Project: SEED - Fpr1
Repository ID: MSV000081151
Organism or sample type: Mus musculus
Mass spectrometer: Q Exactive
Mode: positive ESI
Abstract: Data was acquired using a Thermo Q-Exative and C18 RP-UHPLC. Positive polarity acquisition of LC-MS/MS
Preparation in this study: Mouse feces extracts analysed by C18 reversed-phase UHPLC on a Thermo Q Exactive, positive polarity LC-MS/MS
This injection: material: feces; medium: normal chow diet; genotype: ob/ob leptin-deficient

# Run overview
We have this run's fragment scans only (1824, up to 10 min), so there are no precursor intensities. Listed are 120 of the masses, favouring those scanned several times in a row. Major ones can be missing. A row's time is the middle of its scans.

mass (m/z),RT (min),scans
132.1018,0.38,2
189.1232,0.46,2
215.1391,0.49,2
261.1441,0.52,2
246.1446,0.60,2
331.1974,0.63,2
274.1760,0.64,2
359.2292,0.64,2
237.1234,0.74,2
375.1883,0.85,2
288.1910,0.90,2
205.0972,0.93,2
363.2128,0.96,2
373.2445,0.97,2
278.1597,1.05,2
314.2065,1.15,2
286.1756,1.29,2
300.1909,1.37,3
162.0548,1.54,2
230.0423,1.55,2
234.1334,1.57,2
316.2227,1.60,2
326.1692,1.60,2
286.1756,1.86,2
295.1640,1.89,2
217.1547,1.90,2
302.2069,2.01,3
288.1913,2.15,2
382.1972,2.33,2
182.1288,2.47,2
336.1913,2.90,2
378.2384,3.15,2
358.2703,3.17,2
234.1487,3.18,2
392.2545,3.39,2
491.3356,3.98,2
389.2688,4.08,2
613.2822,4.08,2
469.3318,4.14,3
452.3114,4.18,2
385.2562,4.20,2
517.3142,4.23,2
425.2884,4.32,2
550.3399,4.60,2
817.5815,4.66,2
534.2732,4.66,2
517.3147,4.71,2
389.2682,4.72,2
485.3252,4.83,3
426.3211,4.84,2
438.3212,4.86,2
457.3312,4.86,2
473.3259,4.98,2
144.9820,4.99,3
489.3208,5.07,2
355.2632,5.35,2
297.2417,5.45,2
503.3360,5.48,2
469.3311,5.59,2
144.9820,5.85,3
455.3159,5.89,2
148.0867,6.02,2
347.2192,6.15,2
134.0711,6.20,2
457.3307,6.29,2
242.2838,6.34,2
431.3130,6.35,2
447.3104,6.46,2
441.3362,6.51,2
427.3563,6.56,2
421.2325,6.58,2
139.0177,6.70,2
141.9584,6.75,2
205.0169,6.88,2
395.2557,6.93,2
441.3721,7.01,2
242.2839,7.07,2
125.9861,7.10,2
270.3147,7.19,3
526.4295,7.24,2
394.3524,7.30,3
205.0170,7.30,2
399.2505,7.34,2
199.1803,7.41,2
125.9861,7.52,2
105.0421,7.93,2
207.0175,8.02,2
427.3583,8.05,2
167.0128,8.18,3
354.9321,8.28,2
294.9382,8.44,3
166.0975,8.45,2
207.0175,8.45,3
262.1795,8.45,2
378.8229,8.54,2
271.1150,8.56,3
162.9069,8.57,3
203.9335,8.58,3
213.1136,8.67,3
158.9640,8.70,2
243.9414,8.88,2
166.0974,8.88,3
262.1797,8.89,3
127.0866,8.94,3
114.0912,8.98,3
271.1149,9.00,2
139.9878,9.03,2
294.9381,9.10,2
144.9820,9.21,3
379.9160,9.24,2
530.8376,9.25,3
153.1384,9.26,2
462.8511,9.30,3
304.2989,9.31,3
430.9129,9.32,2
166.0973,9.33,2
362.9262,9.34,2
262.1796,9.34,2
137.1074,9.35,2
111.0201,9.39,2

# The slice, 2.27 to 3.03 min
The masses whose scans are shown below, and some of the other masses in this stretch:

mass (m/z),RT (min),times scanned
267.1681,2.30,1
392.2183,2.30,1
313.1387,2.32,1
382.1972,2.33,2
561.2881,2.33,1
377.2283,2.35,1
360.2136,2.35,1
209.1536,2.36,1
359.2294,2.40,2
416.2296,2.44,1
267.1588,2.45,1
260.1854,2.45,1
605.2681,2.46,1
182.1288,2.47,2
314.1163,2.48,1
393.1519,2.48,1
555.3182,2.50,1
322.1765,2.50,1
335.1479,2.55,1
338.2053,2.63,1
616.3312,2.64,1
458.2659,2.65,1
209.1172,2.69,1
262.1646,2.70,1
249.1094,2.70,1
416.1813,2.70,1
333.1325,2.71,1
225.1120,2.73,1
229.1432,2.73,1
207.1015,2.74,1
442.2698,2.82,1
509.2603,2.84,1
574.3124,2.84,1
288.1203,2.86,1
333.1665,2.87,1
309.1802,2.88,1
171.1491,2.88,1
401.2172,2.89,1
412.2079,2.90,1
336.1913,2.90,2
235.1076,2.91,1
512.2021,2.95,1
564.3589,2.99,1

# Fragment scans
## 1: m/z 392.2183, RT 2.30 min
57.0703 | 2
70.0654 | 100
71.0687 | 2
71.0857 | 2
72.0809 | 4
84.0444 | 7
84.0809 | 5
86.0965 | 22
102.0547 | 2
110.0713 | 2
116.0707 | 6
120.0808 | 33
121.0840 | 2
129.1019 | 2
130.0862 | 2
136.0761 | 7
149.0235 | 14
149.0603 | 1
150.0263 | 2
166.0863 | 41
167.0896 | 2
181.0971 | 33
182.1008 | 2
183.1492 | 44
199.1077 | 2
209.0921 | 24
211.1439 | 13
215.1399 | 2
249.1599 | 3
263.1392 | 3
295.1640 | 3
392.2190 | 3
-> Likely formula C20H29N3O5 ([M+H]+, ion C20H30N3O5+). Estimated probability 0.99.
Chance of each structure for C20H29N3O5 [M+H]+:
- Pro-Ile-Tyr, CCC(C)C(NC(=O)C1CCCN1)C(=O)NC(Cc1ccc(O)cc1)C(=O)O 7%
- Pro-Leu-Tyr, CC(C)CC(NC(=O)C1CCCN1)C(=O)NC(Cc1ccc(O)cc1)C(=O)O 7%
- none of these 86%
Peaks:
- 392.2190 C20H30N3O5+ precursor
- 211.1439 C11H19N2O2+
- 209.0921 C10H13N2O3+
- 183.1492 C10H19N2O+
- 181.0971 C9H13N2O2+
- 166.0863 C9H12NO2+
- 149.0235 C8H5O3+
- 136.0761 C8H10NO+
- 120.0808 C8H10N+
- 116.0707 C5H10NO2+
- 86.0965 C5H12N+
- 84.0809 C5H10N+
- 84.0444 C4H6NO+
- 72.0809 C4H10N+
- 70.0654 C4H8N+

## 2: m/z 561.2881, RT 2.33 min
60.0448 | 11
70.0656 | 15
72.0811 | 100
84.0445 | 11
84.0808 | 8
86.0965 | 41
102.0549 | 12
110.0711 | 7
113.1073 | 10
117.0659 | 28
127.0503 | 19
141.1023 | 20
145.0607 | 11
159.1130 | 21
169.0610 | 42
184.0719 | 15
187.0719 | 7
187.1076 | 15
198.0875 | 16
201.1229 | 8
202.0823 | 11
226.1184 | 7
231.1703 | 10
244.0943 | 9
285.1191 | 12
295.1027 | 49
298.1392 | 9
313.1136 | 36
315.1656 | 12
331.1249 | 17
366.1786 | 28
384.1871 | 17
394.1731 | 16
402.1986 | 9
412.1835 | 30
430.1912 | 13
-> Likely formula C23H40N6O10 ([M+H]+, ion C23H41N6O10+). Estimated probability 0.96.
Peaks:
- 430.1912 C17H28N5O8+
- 412.1835 C17H26N5O7+
- 402.1986 C16H28N5O7+
- 394.1731 C19H26N2O7+•
- 331.1249 C12H19N4O7+
- 298.1392 C13H20N3O5+
- 231.1703 C11H23N2O3+
- 226.1184 C10H16N3O3+
- 202.0823 C7H12N3O4+
- 201.1229 C9H17N2O3+
- 198.0875 C8H12N3O3+
- 187.1076 C8H15N2O3+
- 184.0719 C7H10N3O3+
- 169.0610 C7H9N2O3+
- 159.1130 C7H15N2O2+
- 145.0607 C5H9N2O3+
- 141.1023 C7H13N2O+
- 127.0503 C5H7N2O2+
- 117.0659 C4H9N2O2+
- 113.1073 C6H13N2+
- 110.0711 C5H8N3+
- 102.0549 C4H8NO2+
- 86.0965 C5H12N+
- 84.0808 C5H10N+
- 84.0445 C4H6NO+
- 72.0811 C4H10N+
- 70.0656 C4H8N+
- 60.0448 C2H6NO+

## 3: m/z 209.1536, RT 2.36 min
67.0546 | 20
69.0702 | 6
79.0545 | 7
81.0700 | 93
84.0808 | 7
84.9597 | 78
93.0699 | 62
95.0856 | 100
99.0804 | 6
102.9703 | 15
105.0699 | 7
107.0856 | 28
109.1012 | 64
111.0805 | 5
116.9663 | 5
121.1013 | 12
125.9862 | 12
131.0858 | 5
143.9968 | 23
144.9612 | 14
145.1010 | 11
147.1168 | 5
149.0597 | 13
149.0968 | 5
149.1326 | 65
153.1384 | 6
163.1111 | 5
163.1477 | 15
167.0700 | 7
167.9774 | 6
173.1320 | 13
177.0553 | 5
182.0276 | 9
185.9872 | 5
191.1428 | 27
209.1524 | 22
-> Composition C13H21O2+; not identified further. Estimated probability 1.00.
Peaks:
- 209.1524 C13H21O2+ precursor
- 191.1428 C13H19O+
- 173.1320 C13H17+
- 163.1477 C12H19+
- 163.1111 C11H15O+
- 149.1326 C11H17+
- 149.0968 C10H13O+
- 147.1168 C11H15+
- 145.1010 C11H13+
- 131.0858 C10H11+
- 121.1013 C9H13+
- 111.0805 C7H11O+
- 109.1012 C8H13+
- 107.0856 C8H11+
- 105.0699 C8H9+
- 99.0804 C6H11O+
- 95.0856 C7H11+
- 93.0699 C7H9+
- 81.0700 C6H9+
- 79.0545 C6H7+
- 69.0702 C5H9+
- 67.0546 C5H7+

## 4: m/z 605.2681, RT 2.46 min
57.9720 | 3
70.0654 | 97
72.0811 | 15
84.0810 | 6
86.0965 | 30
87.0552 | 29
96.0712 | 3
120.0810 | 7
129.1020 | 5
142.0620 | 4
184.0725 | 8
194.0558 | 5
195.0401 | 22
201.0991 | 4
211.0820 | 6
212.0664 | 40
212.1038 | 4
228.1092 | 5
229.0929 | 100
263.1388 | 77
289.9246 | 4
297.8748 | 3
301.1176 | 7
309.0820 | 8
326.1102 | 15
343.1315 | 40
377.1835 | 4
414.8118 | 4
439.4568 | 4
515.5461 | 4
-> Likely formula C26H36N8O9 ([M+H]+, ion C26H37N8O9+). Estimated probability 0.90. Class: Polypeptides.
Chance of each structure for C26H36N8O9 [M+H]+:
- NC(=O)CC(N)C(=O)NC(CC(N)=O)C(=O)NC(CC(N)=O)C(=O)N1CCCC1C(=O)NC(Cc1ccccc1)C(=O)O (in silico) 22%
- none of these 78%
Peaks:
- 326.1102 C12H16N5O6+
- 309.0820 C12H13N4O6+
- 301.1176 C16H17N2O4+
- 263.1388 C14H19N2O3+
- 228.1092 C8H14N5O3+
- 212.0664 C8H10N3O4+
- 195.0401 C8H7N2O4+
- 194.0558 C8H8N3O3+
- 129.1020 C6H13N2O+
- 120.0810 C8H10N+
- 87.0552 C3H7N2O+
- 86.0965 C5H12N+
- 84.0810 C5H10N+
- 72.0811 C4H10N+
- 70.0654 C4H8N+

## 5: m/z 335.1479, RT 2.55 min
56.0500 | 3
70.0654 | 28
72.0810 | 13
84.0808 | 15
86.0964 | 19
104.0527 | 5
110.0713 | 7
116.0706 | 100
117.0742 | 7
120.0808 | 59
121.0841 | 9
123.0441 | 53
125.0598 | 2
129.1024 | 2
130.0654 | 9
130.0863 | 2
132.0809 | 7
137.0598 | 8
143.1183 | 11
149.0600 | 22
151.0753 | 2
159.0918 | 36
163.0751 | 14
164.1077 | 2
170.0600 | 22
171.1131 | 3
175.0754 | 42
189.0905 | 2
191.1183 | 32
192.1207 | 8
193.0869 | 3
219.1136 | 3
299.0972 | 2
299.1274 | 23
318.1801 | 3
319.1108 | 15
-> Losses from the precursor: 2 H2O to 299.1274. Low-mass fragments fit 159.0918 C10H11N2+, 143.1183 C7H15N2O+, 132.0809 C9H10N+, 130.0654 C9H8N+, 123.0441 C7H7O2+, 120.0808 C8H10N+, 116.0706 C5H10NO2+, 110.0713 C5H8N3+, 86.0964 C5H12N+, 84.0808 C5H10N+, 72.0810 C4H10N+, 70.0654 C4H8N+. Formula: undetermined. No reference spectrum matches.

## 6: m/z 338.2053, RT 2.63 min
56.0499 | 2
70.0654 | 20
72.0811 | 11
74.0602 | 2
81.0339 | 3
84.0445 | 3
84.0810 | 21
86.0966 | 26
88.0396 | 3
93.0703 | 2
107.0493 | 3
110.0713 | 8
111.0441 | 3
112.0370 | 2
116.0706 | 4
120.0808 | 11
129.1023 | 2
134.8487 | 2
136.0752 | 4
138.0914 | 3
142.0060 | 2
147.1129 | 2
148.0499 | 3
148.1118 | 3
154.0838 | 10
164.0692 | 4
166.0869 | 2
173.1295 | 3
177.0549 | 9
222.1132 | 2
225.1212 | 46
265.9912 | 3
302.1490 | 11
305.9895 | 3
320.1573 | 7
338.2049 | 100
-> Likely formula C15H29N3O4 ([M+Na]+, ion C15H29N3NaO4+). Estimated probability 0.94.
Peaks:
- 338.2049 C15H29N3NaO4+ precursor
- 225.1212 C9H18N2NaO3+
- 222.1132 C12H16NO3+
- 177.0549 C10H9O3+
- 166.0869 C9H12NO2+
- 164.0692 C7H11NNaO2+
- 154.0838 C6H13NNaO2+
- 148.1118 C10H14N+
- 148.0499 C7H6N3O+
- 147.1129 C6H15N2O2+
- 138.0914 C8H12NO+
- 136.0752 C8H10NO+
- 129.1023 C6H13N2O+
- 120.0808 C8H10N+
- 116.0706 C5H10NO2+
- 112.0370 C3H7NNaO2+
- 111.0441 C6H7O2+
- 110.0713 C5H8N3+
- 107.0493 C7H7O+
- 93.0703 C7H9+
- 88.0396 C3H6NO2+
- 86.0966 C5H12N+
- 84.0810 C5H10N+
- 84.0445 C4H6NO+
- 81.0339 C5H5O+
- 74.0602 C3H8NO+
- 72.0811 C4H10N+
- 70.0654 C4H8N+
- 56.0499 C3H6N+

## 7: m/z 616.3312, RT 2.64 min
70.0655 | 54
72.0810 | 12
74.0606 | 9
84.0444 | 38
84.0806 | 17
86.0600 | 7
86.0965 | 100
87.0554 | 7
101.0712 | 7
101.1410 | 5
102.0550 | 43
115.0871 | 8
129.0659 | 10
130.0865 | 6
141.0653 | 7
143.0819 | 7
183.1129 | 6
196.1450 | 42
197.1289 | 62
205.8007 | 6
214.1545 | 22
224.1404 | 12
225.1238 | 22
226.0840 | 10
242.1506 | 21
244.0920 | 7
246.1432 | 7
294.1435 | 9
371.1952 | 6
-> Likely formula C26H45N7O10 ([M+H]+, ion C26H46N7O10+). Estimated probability 0.95.
Peaks:
- 244.0920 C9H14N3O5+
- 242.1506 C11H20N3O3+
- 226.0840 C10H8N7+
- 225.1238 C11H17N2O3+
- 214.1545 C10H20N3O2+
- 197.1289 C10H17N2O2+
- 196.1450 C10H18N3O+
- 183.1129 C9H15N2O2+
- 143.0819 C6H11N2O2+
- 141.0653 C6H9N2O2+
- 130.0865 C6H12NO2+
- 129.0659 C5H9N2O2+
- 115.0871 C5H11N2O+
- 102.0550 C4H8NO2+
- 101.0712 C4H9N2O+
- 87.0554 C3H7N2O+
- 86.0965 C5H12N+
- 86.0600 C4H8NO+
- 84.0806 C5H10N+
- 84.0444 C4H6NO+
- 74.0606 C3H8NO+
- 72.0810 C4H10N+
- 70.0655 C4H8N+

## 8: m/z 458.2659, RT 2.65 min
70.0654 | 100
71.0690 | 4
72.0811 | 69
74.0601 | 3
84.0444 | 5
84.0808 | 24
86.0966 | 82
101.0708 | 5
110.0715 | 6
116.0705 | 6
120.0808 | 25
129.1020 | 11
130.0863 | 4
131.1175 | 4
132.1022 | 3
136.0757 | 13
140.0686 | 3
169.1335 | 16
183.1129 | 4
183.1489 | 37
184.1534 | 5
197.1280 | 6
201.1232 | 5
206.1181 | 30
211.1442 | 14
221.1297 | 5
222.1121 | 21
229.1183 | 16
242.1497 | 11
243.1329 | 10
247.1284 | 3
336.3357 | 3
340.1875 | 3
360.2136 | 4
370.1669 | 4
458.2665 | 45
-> Likely formula C25H35N3O5 ([M+H]+, ion C25H36N3O5+). Estimated probability 0.85. Class: Phenols. This scan alone may not settle the call.
Peaks:
- 458.2665 C25H36N3O5+ precursor
- 243.1329 C11H19N2O4+
- 242.1497 C11H20N3O3+
- 229.1183 C10H17N2O4+
- 222.1121 C12H16NO3+
- 211.1442 C11H19N2O2+
- 206.1181 C12H16NO2+
- 201.1232 C9H17N2O3+
- 197.1280 C10H17N2O2+
- 183.1489 C10H19N2O+
- 183.1129 C9H15N2O2+
- 169.1335 C9H17N2O+
- 136.0757 C8H10NO+
- 129.1020 C6H13N2O+
- 120.0808 C8H10N+
- 116.0705 C5H10NO2+
- 110.0715 C5H8N3+
- 101.0708 C4H9N2O+
- 86.0966 C5H12N+
- 84.0808 C5H10N+
- 84.0444 C4H6NO+
- 72.0811 C4H10N+
- 70.0654 C4H8N+

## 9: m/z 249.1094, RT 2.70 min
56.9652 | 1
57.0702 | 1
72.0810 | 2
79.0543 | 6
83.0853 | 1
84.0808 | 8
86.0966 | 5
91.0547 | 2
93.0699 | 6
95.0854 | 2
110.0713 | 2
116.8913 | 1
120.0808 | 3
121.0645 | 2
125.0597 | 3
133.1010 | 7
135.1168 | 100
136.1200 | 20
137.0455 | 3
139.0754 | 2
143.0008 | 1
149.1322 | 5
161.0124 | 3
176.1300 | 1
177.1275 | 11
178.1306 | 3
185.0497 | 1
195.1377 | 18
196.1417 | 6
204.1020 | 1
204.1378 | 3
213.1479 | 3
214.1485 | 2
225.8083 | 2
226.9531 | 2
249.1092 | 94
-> Composition C12H18NaO4+; not identified further. Another ion of the same compound would help confirm this. Estimated probability 0.98.
Peaks:
- 249.1092 C12H18NaO4+ precursor
- 135.1168 C10H15+
- 133.1010 C10H13+
- 93.0699 C7H9+
- 79.0543 C6H7+

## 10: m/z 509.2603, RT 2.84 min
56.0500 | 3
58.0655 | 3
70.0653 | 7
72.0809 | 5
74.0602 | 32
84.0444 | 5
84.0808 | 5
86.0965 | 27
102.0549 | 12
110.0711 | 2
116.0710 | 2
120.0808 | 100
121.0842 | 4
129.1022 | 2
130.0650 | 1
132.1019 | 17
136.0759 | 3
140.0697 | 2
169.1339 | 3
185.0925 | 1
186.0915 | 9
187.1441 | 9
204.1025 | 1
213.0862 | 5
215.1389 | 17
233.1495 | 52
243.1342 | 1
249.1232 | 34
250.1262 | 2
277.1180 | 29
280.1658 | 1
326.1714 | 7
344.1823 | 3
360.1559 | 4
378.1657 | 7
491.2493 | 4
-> Likely formula C24H36N4O8 ([M+H]+, ion C24H37N4O8+). Estimated probability 0.95.
Peaks:
- 378.1657 C18H24N3O6+
- 326.1714 C15H24N3O5+
- 277.1180 C14H17N2O4+
- 249.1232 C13H17N2O3+
- 233.1495 C10H21N2O4+
- 215.1389 C10H19N2O3+
- 213.0862 C9H13N2O4+
- 187.1441 C9H19N2O2+
- 186.0915 C12H12NO+
- 132.1019 C6H14NO2+
- 120.0808 C8H10N+
- 102.0549 C4H8NO2+
- 86.0965 C5H12N+
- 84.0808 C5H10N+
- 84.0444 C4H6NO+
- 74.0602 C3H8NO+
- 72.0809 C4H10N+
- 70.0653 C4H8N+

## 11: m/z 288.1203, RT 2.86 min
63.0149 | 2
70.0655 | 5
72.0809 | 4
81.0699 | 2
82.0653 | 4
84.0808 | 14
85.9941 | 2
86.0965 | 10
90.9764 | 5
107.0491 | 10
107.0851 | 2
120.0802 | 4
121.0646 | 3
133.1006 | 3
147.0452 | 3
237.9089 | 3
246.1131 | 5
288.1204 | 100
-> Composition C14H19NNaO4+; not identified further. Estimated probability 0.91.
Peaks:
- 288.1204 C14H19NNaO4+ precursor
- 246.1131 C14H16NO3+
- 133.1006 C10H13+
- 121.0646 C8H9O+
- 120.0802 C8H10N+
- 107.0851 C8H11+
- 107.0491 C7H7O+
- 86.0965 C5H12N+
- 84.0808 C5H10N+
- 82.0653 C5H8N+
- 81.0699 C6H9+
- 72.0809 C4H10N+
- 70.0655 C4H8N+

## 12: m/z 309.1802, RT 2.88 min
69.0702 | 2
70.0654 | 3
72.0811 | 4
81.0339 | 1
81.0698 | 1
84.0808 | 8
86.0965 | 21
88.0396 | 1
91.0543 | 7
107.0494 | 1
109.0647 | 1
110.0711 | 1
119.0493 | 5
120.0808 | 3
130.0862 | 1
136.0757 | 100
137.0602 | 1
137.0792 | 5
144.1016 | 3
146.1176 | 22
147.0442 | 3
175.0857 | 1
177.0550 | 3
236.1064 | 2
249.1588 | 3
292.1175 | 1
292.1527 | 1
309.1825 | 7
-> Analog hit: H-Tyr-Leu-OH | CC(C)CC(NC(=O)C(N)Cc1ccc(O)cc1)C(=O)O | [M+H]+ | delta +14.0157 | +CH2. That gives C16H24N2O4 ([M+H]+). Reads as one more CH2 (methylated form or homolog). The scaffold is a hypothesis.
Peaks:
- 309.1825 C16H25N2O4+ precursor
- 249.1588 C14H21N2O2+
- 146.1176 C7H16NO2+
- 144.1016 C7H14NO2+
- 136.0757 C8H10NO+
- 130.0862 C6H12NO2+
- 120.0808 C8H10N+
- 119.0493 C8H7O+
- 91.0543 C7H7+
- 86.0965 C5H12N+
- 84.0808 C5H10N+
- 72.0811 C4H10N+
- 70.0654 C4H8N+

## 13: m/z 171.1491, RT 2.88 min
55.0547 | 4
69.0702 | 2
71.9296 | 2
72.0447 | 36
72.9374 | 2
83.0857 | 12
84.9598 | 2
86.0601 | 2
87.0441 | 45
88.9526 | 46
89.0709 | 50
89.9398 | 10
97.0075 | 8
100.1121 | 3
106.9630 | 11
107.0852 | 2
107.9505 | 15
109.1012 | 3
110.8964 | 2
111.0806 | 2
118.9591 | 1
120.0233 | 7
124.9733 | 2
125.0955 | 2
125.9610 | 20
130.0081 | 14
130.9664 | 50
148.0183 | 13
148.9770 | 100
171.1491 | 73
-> Likely formula C9H18N2O ([M+H]+, ion C9H19N2O+). Some main peaks are unassigned, so the spectrum may be mixed.

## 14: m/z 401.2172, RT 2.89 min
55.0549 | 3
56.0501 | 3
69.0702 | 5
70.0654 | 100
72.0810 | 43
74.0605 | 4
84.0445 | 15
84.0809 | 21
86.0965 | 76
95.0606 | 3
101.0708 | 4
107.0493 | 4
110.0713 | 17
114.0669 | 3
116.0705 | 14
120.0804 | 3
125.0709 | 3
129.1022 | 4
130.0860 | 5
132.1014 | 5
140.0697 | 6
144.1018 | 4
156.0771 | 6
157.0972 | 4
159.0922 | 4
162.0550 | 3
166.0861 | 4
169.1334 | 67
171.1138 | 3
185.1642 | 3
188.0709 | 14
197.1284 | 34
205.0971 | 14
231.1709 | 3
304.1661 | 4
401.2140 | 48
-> Ion formula probably C21H29N4O4+. Estimated probability 0.52.
Peaks:
- 401.2140 C21H29N4O4+ precursor
- 304.1661 C16H22N3O3+
- 205.0971 C11H13N2O2+
- 197.1284 C10H17N2O2+
- 188.0709 C11H10NO2+
- 169.1334 C9H17N2O+
- 159.0922 C10H11N2+
- 156.0771 C6H10N3O2+
- 144.1018 C7H14NO2+
- 132.1014 C6H14NO2+
- 130.0860 C6H12NO2+
- 129.1022 C6H13N2O+
- 116.0705 C5H10NO2+
- 110.0713 C5H8N3+
- 107.0493 C7H7O+
- 86.0965 C5H12N+
- 84.0809 C5H10N+
- 84.0445 C4H6NO+
- 74.0605 C3H8NO+
- 72.0810 C4H10N+
- 70.0654 C4H8N+
- 69.0702 C5H9+

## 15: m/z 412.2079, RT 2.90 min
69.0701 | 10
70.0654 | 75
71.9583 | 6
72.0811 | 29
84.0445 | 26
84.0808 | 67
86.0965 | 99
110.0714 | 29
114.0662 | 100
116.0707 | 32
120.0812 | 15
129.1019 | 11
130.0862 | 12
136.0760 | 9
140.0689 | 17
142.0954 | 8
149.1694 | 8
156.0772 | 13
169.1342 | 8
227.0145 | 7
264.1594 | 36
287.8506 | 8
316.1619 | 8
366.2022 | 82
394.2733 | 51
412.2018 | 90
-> Losses from the precursor: CH2O2 to 366.2022. Tentative formulas, best first: C19H30N3O7+ 0.81. Top candidate: [M+H]+ of C19H29N3O7. If C19H30N3O7+: peaks explained: 366.2022 C18H28N3O5+, 264.1594 C15H22NO3+, 169.1342 C9H17N2O+, 156.0772 C6H10N3O2+, 136.0760 C8H10NO+, 130.0862 C6H12NO2+, 129.1019 C6H13N2O+, 120.0812 C8H10N+, 114.0662 C4H8N3O+, 110.0714 C5H8N3+, 86.0965 C5H12N+, 84.0808 C5H10N+, 84.0445 C4H6NO+, 72.0811 C4H10N+, 70.0654 C4H8N+, 69.0701 C5H9+. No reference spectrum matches.

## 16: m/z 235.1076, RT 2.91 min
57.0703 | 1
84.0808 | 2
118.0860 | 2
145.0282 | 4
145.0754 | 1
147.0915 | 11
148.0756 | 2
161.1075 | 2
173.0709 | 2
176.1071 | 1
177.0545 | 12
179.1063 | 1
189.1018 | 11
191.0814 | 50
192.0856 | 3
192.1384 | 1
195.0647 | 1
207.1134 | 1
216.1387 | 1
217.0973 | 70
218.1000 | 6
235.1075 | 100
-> Tentatively 4-(2-hydroxyethyl)-6,7-dimethyl-1H-quinoxaline-2,3-dione, Cc1cc2[nH]c(=O)c(=O)n(CCO)c2cc1C (C12H14N2O3, [M+H]+). Estimated probability 0.59.
Chance of each structure for C12H14N2O3 [M+H]+:
- 4-(2-hydroxyethyl)-6,7-dimethyl-1H-quinoxaline-2,3-dione, Cc1cc2[nH]c(=O)c(=O)n(CCO)c2cc1C 59%
- 6-methyl-4-morpholin-4-yl-1H-furo[3,4-c]pyridin-3-one, Cc1cc2c(c(N3CCOCC3)n1)C(=O)OC2 6%
- none of these 35%
Peaks:
- 235.1075 C12H15N2O3+ precursor
- 217.0973 C12H13N2O2+
- 191.0814 C10H11N2O2+
- 189.1018 C11H13N2O+
- 177.0545 C10H9O3+
- 147.0915 C9H11N2+
- 145.0282 C9H5O2+

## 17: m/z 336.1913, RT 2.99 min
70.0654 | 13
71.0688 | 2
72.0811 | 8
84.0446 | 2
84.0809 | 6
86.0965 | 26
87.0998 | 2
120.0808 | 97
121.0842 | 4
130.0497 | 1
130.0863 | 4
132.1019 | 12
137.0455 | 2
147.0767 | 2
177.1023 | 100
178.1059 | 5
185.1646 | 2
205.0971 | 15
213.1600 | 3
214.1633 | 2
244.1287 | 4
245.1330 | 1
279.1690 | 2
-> Tentatively Gly-Leu-Phe, CC(C)CC(NC(=O)CN)C(=O)NC(Cc1ccccc1)C(=O)O or a related isomer (C17H25N3O4, [M+H]+). Estimated probability 0.51.
Chance of each structure for C17H25N3O4 [M+H]+:
- Gly-Leu-Phe, CC(C)CC(NC(=O)CN)C(=O)NC(Cc1ccccc1)C(=O)O 29%
- Gly-Phe-Leu, CC(C)CC(NC(=O)C(Cc1ccccc1)NC(=O)CN)C(=O)O 5%
- Gly-Phe-Ile, CCC(C)C(NC(=O)C(Cc1ccccc1)NC(=O)CN)C(=O)O 5%
- Gly-Ile-Phe, CCC(C)C(NC(=O)CN)C(=O)NC(Cc1ccccc1)C(=O)O 5%
- none of these 56%
Peaks:
- 205.0971 C11H13N2O2+
- 177.1023 C10H13N2O+
- 132.1019 C6H14NO2+
- 120.0808 C8H10N+
- 86.0965 C5H12N+
- 84.0809 C5H10N+
- 72.0811 C4H10N+
- 70.0654 C4H8N+

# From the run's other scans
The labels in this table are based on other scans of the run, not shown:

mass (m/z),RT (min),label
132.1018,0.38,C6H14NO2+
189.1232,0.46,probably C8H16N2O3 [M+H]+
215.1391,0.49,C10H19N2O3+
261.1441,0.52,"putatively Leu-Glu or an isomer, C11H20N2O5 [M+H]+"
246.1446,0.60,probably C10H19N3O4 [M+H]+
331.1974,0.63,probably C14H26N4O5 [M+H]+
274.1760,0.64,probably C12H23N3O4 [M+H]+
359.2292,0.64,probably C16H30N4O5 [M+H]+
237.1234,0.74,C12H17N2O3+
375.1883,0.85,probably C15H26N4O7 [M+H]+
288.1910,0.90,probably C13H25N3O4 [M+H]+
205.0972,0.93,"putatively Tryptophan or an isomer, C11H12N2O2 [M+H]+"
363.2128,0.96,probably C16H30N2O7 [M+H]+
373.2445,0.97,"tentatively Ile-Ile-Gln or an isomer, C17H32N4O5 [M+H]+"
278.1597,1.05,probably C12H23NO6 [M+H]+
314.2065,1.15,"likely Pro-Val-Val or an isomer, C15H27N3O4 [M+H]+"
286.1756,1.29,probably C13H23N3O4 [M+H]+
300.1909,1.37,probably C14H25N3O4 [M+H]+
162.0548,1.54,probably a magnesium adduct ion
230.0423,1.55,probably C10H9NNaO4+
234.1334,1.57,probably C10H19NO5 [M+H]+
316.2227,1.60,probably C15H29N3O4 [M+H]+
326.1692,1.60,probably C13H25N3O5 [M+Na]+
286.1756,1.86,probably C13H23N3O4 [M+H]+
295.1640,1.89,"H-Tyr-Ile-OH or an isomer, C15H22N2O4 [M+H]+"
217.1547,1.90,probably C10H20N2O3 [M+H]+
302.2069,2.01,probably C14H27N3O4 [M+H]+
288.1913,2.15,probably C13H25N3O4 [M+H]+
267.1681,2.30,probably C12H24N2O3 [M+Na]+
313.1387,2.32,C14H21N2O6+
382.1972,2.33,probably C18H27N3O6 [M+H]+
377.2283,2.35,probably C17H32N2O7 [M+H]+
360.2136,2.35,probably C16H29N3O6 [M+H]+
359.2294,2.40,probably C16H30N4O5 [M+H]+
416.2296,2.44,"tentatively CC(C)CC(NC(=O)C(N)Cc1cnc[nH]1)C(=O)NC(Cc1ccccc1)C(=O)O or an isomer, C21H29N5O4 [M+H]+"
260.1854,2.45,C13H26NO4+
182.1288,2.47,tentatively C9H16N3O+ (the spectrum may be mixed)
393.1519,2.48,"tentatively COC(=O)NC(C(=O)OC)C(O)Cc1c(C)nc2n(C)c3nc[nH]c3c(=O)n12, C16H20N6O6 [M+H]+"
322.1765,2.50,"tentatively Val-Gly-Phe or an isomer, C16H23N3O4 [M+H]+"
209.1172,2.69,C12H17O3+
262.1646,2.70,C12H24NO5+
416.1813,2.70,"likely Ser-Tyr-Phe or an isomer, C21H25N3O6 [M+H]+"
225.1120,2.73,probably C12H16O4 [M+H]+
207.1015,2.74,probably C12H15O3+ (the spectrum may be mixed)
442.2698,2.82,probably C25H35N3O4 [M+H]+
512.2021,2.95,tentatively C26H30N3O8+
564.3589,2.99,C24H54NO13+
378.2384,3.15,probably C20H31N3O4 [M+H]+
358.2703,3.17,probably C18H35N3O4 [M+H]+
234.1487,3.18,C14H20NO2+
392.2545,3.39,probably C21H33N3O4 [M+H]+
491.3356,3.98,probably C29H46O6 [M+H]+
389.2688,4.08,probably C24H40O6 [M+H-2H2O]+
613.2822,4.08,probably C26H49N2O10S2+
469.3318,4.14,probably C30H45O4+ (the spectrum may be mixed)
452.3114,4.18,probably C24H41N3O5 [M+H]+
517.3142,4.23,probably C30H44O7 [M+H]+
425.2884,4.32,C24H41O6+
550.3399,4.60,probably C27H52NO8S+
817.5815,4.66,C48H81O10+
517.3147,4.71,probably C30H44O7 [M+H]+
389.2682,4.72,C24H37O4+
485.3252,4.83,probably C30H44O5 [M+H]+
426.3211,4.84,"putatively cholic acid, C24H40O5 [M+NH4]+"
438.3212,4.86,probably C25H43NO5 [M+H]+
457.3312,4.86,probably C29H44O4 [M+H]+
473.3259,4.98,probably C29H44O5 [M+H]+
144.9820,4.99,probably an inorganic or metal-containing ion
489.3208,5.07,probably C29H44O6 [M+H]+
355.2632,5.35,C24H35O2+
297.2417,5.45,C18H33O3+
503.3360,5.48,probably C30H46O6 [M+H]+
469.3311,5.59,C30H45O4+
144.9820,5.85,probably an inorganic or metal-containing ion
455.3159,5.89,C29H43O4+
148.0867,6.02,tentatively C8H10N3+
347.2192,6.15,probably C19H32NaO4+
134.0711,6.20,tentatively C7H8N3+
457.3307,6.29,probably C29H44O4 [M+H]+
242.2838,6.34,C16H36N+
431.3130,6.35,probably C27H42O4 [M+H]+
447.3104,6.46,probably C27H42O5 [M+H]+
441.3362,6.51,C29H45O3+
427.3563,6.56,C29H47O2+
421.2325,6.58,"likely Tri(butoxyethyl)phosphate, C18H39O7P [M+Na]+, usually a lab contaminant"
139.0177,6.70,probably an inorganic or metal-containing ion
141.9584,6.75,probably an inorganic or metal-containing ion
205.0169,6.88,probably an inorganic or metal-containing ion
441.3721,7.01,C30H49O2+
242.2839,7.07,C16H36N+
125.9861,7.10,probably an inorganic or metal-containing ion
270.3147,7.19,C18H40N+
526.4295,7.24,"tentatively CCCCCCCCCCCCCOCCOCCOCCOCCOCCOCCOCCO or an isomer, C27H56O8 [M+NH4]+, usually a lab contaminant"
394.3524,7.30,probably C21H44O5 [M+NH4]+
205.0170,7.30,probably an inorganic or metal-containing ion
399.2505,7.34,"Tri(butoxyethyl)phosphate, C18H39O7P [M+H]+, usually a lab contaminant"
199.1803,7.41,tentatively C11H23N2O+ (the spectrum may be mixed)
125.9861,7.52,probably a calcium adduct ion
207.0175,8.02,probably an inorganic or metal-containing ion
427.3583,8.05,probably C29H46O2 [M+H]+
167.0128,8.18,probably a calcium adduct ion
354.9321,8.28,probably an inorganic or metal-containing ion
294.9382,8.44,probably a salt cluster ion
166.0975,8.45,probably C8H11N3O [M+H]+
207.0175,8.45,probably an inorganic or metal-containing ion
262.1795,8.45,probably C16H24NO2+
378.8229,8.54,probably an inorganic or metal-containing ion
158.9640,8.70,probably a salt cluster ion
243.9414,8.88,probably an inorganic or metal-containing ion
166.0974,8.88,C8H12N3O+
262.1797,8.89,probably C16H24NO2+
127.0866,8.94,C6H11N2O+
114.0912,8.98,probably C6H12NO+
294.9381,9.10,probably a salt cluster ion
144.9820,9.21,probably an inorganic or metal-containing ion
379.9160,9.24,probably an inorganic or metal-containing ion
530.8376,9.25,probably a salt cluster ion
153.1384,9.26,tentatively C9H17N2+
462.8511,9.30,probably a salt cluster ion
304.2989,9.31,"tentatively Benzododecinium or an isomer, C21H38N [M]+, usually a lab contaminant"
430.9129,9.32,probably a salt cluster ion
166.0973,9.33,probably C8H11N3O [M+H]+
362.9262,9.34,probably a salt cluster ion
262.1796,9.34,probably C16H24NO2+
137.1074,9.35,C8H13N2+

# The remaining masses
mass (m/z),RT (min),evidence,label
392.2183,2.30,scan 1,probably C20H29N3O5 [M+H]+
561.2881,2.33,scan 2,probably C23H40N6O10 [M+H]+
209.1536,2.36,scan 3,C13H21O2+
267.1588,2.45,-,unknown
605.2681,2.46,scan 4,probably C26H36N8O9 [M+H]+
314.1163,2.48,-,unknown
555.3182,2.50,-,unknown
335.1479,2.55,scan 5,unknown
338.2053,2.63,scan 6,probably C15H29N3O4 [M+Na]+
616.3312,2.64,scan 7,probably C26H45N7O10 [M+H]+
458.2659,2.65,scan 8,probably C25H35N3O5 [M+H]+
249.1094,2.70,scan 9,probably C12H18NaO4+
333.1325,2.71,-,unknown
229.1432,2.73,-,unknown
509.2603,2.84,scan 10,probably C24H36N4O8 [M+H]+
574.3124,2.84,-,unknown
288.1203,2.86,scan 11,C14H19NNaO4+
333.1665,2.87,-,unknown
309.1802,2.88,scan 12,probably C16H24N2O4 [M+H]+
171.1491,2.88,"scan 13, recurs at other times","probably C9H18N2O [M+H]+ (the spectrum may be mixed) (perhaps background, or a peak's tail)"
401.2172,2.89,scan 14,tentatively C21H29N4O4+
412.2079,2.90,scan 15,unknown
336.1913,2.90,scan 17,"tentatively Gly-Leu-Phe or an isomer, C17H25N3O4 [M+H]+"
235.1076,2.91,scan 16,"tentatively 4-(2-hydroxyethyl)-6,7-dimethyl-1H-quinoxaline-2,3-dione, C12H14N2O3 [M+H]+"
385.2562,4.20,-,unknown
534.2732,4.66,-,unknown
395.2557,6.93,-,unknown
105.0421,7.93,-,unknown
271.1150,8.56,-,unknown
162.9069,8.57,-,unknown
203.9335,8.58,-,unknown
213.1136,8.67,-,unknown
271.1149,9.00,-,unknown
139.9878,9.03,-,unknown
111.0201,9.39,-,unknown